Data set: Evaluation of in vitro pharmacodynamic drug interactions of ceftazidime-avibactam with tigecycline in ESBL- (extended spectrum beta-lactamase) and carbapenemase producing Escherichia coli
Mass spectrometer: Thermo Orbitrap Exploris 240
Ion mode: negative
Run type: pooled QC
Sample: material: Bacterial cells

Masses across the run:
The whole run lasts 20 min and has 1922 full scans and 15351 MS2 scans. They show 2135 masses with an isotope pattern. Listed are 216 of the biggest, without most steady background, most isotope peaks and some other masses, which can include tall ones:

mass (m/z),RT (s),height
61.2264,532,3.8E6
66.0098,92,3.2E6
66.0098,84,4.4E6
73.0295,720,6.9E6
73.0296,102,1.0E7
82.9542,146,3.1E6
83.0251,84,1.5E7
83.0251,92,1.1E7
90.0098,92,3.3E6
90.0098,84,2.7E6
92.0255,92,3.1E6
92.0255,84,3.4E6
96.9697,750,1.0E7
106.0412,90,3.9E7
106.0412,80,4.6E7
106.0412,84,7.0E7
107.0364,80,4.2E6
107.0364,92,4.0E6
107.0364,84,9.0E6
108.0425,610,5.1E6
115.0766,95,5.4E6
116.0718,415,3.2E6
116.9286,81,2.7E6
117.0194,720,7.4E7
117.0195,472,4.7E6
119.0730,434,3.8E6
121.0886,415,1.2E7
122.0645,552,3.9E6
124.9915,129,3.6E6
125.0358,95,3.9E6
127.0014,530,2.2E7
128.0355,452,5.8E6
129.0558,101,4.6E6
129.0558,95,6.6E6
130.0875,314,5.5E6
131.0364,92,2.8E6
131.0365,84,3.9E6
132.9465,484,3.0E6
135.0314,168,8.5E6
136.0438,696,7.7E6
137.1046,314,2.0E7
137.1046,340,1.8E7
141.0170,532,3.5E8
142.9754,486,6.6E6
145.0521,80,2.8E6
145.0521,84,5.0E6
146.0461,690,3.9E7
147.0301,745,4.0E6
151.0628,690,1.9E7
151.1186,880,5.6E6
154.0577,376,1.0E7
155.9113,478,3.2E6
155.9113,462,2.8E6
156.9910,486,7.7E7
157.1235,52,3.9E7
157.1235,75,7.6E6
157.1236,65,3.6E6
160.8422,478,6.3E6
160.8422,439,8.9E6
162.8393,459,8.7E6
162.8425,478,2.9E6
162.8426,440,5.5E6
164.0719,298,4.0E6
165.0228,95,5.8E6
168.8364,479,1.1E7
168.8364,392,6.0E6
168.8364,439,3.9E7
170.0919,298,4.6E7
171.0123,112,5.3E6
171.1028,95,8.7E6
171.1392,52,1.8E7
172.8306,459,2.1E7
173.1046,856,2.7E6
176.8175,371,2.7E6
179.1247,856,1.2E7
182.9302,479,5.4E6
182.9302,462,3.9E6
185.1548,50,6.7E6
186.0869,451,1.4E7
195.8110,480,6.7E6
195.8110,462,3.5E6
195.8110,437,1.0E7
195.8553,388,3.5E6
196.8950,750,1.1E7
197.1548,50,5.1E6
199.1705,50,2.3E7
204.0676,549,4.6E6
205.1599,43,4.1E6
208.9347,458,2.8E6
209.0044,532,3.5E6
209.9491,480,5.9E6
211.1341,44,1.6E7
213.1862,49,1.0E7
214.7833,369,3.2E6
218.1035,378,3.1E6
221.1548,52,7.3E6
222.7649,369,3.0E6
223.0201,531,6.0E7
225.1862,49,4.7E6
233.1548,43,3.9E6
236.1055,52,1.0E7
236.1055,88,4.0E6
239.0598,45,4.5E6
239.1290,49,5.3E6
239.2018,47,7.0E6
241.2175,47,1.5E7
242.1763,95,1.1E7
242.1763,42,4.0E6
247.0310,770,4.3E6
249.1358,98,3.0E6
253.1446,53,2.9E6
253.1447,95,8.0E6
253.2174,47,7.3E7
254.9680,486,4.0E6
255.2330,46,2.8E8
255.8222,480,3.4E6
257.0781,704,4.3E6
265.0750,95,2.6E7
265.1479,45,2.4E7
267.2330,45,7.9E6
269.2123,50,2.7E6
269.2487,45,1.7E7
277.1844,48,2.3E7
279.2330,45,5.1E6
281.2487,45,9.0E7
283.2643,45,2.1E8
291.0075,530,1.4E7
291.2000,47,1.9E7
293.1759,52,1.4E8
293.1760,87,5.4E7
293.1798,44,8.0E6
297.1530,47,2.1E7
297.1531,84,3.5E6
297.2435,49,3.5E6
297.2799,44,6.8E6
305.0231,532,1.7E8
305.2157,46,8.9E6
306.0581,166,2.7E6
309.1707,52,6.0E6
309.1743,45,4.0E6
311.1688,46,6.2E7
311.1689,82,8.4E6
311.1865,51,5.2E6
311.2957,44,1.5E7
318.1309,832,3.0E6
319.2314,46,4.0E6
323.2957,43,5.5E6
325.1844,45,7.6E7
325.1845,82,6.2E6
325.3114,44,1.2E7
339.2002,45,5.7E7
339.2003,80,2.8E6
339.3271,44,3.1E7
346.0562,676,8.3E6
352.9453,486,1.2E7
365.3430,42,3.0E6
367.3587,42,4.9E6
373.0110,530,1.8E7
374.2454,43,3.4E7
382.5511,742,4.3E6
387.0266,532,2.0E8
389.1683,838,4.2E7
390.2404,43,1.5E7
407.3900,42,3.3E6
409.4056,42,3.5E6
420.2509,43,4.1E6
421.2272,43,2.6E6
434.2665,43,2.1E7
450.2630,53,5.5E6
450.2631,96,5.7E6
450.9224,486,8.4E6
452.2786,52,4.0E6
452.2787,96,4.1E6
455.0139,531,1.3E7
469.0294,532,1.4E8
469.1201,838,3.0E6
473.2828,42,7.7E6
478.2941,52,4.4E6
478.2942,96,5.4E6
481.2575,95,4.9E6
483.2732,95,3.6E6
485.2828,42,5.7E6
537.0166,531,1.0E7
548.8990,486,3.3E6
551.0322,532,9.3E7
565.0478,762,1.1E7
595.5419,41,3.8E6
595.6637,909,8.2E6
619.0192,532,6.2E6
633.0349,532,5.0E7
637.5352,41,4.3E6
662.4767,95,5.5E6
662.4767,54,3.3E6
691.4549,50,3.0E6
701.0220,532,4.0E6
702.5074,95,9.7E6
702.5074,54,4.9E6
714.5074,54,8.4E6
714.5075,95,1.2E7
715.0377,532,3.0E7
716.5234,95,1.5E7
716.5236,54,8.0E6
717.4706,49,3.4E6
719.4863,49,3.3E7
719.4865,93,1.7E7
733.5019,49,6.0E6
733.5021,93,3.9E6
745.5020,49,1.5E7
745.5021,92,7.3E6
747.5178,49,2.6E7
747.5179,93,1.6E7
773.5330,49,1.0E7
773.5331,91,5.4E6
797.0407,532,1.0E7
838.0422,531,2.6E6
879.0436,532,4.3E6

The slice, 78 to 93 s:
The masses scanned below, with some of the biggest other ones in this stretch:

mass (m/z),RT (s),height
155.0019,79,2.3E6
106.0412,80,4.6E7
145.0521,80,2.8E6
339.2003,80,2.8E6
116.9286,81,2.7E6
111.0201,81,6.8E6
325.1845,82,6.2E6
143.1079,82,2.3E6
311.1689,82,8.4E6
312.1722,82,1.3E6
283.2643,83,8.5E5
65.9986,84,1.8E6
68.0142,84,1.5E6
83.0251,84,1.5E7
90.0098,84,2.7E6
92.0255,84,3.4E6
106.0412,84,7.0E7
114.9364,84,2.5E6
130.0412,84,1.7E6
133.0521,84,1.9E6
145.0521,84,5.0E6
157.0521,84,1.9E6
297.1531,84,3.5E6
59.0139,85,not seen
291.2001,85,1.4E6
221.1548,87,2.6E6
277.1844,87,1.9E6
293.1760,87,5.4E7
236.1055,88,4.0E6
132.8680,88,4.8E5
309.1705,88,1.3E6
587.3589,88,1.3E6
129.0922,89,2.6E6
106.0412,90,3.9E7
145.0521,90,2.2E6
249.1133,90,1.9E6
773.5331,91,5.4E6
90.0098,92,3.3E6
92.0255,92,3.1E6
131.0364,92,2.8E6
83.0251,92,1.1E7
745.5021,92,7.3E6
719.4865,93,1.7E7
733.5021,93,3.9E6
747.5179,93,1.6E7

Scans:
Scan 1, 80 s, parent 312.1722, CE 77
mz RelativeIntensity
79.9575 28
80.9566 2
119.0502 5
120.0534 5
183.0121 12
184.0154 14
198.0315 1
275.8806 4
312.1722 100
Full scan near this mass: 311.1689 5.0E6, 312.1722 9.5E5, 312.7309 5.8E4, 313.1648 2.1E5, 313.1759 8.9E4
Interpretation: Likely formula C17H28O3S ([M-H]-, ion C17H27O3S-). Confidence 0.93. Class: Benzene and substituted derivatives. The selected precursor is its M+1 isotope peak.

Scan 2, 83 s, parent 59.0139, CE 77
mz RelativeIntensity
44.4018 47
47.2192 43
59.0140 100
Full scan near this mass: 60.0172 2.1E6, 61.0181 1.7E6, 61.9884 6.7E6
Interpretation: Ion formula C2H3O2-; adduct and structure open. This scan alone may not settle the call.

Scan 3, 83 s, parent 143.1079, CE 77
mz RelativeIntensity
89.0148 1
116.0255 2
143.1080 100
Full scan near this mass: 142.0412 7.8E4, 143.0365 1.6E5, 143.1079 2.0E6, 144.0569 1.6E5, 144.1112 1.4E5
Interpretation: Ion formula C8H15O2-; adduct and structure open.

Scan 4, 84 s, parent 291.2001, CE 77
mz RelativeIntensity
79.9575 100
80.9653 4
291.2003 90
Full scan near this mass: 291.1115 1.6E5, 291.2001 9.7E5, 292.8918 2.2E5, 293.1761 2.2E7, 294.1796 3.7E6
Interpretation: Tentative composition C15H31O3S-. Confidence 0.51.
Peaks:
- 80.9653 HO3S-
- 291.2003 C15H31O3S- (precursor)
Possible structures for C15H32O3S [M-H]- (probability):
- pentadecane-1-sulfonic acid, CCCCCCCCCCCCCCCS(=O)(=O)O, p=0.46
- other, p=0.54

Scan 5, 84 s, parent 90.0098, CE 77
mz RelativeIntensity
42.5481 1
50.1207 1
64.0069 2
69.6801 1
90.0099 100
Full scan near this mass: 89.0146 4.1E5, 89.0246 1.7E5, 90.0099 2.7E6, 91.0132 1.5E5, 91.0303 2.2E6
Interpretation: Tentative composition C4N3-. This scan alone may not settle the call.

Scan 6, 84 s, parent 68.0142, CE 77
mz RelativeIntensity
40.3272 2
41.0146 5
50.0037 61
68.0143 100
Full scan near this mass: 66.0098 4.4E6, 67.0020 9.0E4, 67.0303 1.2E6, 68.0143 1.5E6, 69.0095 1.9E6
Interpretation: Likely formula C3H3NO ([M-H]-, ion C3H2NO-). Confidence 0.97.
Peaks:
- 50.0037 C3N-
- 68.0143 C3H2NO- (precursor)

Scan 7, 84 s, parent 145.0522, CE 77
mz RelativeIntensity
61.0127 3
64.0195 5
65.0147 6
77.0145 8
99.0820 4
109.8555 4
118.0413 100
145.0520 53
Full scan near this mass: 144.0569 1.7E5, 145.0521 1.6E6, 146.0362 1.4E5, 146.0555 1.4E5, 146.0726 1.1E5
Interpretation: Likely formula C7H6N4 ([M-H]-, ion C7H5N4-). This scan alone may not settle the call. Confidence 0.92.
Peaks:
- 64.0195 C4H2N-
- 65.0147 C3HN2-
- 77.0145 C4HN2-
- 118.0413 C6H4N3-
- 145.0520 C7H5N4- (precursor)

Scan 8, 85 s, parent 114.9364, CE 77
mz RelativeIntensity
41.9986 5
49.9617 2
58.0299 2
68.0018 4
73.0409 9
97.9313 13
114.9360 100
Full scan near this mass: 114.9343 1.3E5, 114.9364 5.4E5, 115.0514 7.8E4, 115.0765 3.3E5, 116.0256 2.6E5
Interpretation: Unassigned. The spectrum may be mixed.

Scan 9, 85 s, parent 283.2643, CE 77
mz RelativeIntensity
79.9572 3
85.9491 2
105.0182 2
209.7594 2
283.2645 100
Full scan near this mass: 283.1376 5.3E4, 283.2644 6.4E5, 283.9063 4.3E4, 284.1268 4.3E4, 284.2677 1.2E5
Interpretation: Ion formula C18H35O2-; adduct and structure open.

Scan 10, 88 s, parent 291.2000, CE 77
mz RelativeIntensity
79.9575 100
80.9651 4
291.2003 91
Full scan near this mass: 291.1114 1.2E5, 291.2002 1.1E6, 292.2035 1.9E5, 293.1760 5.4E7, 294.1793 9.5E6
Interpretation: Tentative composition C15H31O3S-. Confidence 0.52.
Possible structures for C15H32O3S [M-H]- (probability):
- pentadecane-1-sulfonic acid, CCCCCCCCCCCCCCCS(=O)(=O)O, p=0.47
- other, p=0.53

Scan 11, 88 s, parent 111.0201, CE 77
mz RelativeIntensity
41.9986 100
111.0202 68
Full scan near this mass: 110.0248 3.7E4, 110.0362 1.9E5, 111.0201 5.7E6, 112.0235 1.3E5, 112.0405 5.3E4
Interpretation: Ion formula C4H3N2O2-; adduct and structure open. This scan alone may not settle the call. Confidence 0.98.
Peaks:
- 41.9986 CNO-
- 111.0202 C4H3N2O2- (precursor)

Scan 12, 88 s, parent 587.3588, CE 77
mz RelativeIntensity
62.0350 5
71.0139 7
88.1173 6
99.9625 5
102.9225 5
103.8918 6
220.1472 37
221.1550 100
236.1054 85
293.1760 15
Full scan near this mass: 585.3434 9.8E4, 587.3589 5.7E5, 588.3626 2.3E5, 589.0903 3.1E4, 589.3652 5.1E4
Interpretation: Tentative composition C34H51O8-. Confidence 0.64.
Peaks:
- 71.0139 C3H3O2-
- 220.1472 C14H20O2-•
- 221.1550 C14H21O2-
- 236.1054 C13H16O4-•
- 293.1760 C17H25O4-

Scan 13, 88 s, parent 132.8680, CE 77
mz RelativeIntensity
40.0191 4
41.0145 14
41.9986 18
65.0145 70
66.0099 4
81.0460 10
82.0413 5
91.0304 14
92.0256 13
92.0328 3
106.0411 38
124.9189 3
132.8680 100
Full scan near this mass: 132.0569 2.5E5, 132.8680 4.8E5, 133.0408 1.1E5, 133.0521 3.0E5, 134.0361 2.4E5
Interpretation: No annotation. The spectrum may be mixed.

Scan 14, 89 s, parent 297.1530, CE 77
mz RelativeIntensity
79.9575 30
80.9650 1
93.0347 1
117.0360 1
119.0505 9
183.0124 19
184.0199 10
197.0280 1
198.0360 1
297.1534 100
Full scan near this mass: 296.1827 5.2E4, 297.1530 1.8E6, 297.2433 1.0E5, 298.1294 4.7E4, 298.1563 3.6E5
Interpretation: [M-H]- of C16H26O3S; a weak lead is 4-decan-3-ylbenzenesulfonic acid, CCCCCCCC(CC)c1ccc(S(=O)(=O)O)cc1 or something close to it. Confidence 0.51. Class: Benzene and substituted derivatives.
Peaks:
- 119.0505 C8H7O-
- 183.0124 C8H7O3S-
- 184.0199 C8H8O3S-•
- 297.1534 C16H25O3S- (precursor)
Possible structures for C16H26O3S [M-H]- (probability):
- 4-decan-3-ylbenzenesulfonic acid, CCCCCCCC(CC)c1ccc(S(=O)(=O)O)cc1, p=0.26
- 4-decan-5-ylbenzenesulfonic acid, CCCCCC(CCCC)c1ccc(S(=O)(=O)O)cc1, p=0.13
- C10-LAS, CCCCCCC(CCC)c1ccc(S(=O)(=O)O)cc1, p=0.10
- 4-decan-2-ylbenzenesulfonic acid, CCCCCCCCC(C)c1ccc(S(=O)(=O)O)cc1, p=0.09
- other, p=0.42

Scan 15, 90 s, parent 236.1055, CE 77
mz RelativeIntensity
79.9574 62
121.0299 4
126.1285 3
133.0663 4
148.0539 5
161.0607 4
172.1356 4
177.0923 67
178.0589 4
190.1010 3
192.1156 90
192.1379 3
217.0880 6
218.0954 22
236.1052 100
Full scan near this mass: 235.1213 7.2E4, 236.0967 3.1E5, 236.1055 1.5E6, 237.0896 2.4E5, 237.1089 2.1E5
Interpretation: Mass differences fit H2O to 218.0954, CO2 to 192.1156.

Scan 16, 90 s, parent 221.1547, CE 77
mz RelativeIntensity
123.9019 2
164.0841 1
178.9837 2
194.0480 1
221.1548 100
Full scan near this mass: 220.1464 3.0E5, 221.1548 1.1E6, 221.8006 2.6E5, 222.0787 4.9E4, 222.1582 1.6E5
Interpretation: Ion formula C14H21O2-; adduct and structure open. Possibly formed in the source.

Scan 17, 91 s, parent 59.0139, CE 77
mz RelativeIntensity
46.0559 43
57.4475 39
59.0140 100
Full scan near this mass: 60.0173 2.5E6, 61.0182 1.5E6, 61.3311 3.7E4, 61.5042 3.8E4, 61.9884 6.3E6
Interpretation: Ion formula C2H3O2-; adduct and structure open. This scan alone may not settle the call.

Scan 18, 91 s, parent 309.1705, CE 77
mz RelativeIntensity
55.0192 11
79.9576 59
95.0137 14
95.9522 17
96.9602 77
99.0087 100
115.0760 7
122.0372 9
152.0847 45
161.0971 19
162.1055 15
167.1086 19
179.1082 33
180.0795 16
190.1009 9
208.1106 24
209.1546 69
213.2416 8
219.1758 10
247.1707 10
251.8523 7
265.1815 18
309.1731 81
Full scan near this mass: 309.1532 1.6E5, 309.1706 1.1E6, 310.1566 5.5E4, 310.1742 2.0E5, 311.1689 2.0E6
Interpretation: Mass differences fit CO2 to 265.1815.

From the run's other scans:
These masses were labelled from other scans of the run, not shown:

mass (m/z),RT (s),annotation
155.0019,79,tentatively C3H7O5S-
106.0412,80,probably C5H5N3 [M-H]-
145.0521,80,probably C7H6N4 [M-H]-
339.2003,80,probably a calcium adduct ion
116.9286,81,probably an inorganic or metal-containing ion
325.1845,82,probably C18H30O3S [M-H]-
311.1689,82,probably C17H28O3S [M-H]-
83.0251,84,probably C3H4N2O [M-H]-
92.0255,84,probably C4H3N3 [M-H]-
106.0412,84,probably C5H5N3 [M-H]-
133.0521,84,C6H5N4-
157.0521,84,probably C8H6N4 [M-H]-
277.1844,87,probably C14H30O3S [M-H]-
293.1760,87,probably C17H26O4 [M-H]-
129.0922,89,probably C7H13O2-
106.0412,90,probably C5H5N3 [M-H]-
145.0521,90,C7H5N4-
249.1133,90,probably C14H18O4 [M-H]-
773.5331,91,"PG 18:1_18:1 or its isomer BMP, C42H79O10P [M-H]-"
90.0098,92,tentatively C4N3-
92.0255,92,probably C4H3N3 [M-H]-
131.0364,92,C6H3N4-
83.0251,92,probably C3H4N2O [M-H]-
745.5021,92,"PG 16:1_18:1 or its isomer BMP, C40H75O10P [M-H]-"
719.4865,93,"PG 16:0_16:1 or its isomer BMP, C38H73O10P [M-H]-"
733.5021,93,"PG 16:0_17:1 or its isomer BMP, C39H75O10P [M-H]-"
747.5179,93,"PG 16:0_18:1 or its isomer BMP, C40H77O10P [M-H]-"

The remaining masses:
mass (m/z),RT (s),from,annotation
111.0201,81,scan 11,probably C4H3N2O2-
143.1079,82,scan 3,probably C8H15O2-
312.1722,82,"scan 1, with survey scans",probably an isotope peak of 311.1689
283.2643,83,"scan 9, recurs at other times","probably C18H35O2- (perhaps background, or a peak's tail)"
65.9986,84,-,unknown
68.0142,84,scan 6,probably C3H3NO [M-H]-
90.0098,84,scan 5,tentatively C4N3-
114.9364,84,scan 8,unknown
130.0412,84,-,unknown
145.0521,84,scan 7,probably C7H6N4 [M-H]-
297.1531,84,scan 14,"tentatively 4-decan-3-ylbenzenesulfonic acid or an isomer, C16H26O3S [M-H]-, usually a lab contaminant"
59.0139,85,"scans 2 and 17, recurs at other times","probably C2H3O2- (not in the survey scan, so doubtful) (perhaps background, or a peak's tail)"
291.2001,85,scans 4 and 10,tentatively C15H31O3S-
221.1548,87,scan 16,probably C14H21O2-
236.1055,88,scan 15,unknown
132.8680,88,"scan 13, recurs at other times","unknown (perhaps background, or a peak's tail)"
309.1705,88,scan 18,unknown
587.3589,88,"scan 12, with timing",probably [2M-H]- of the molecule that gives 293.1760 (C17H26O4)

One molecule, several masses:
- At 87 s, 2 masses probably come from one molecule, C17H26O4: 293.1760 [M-H]- and 587.3589 [2M-H]-.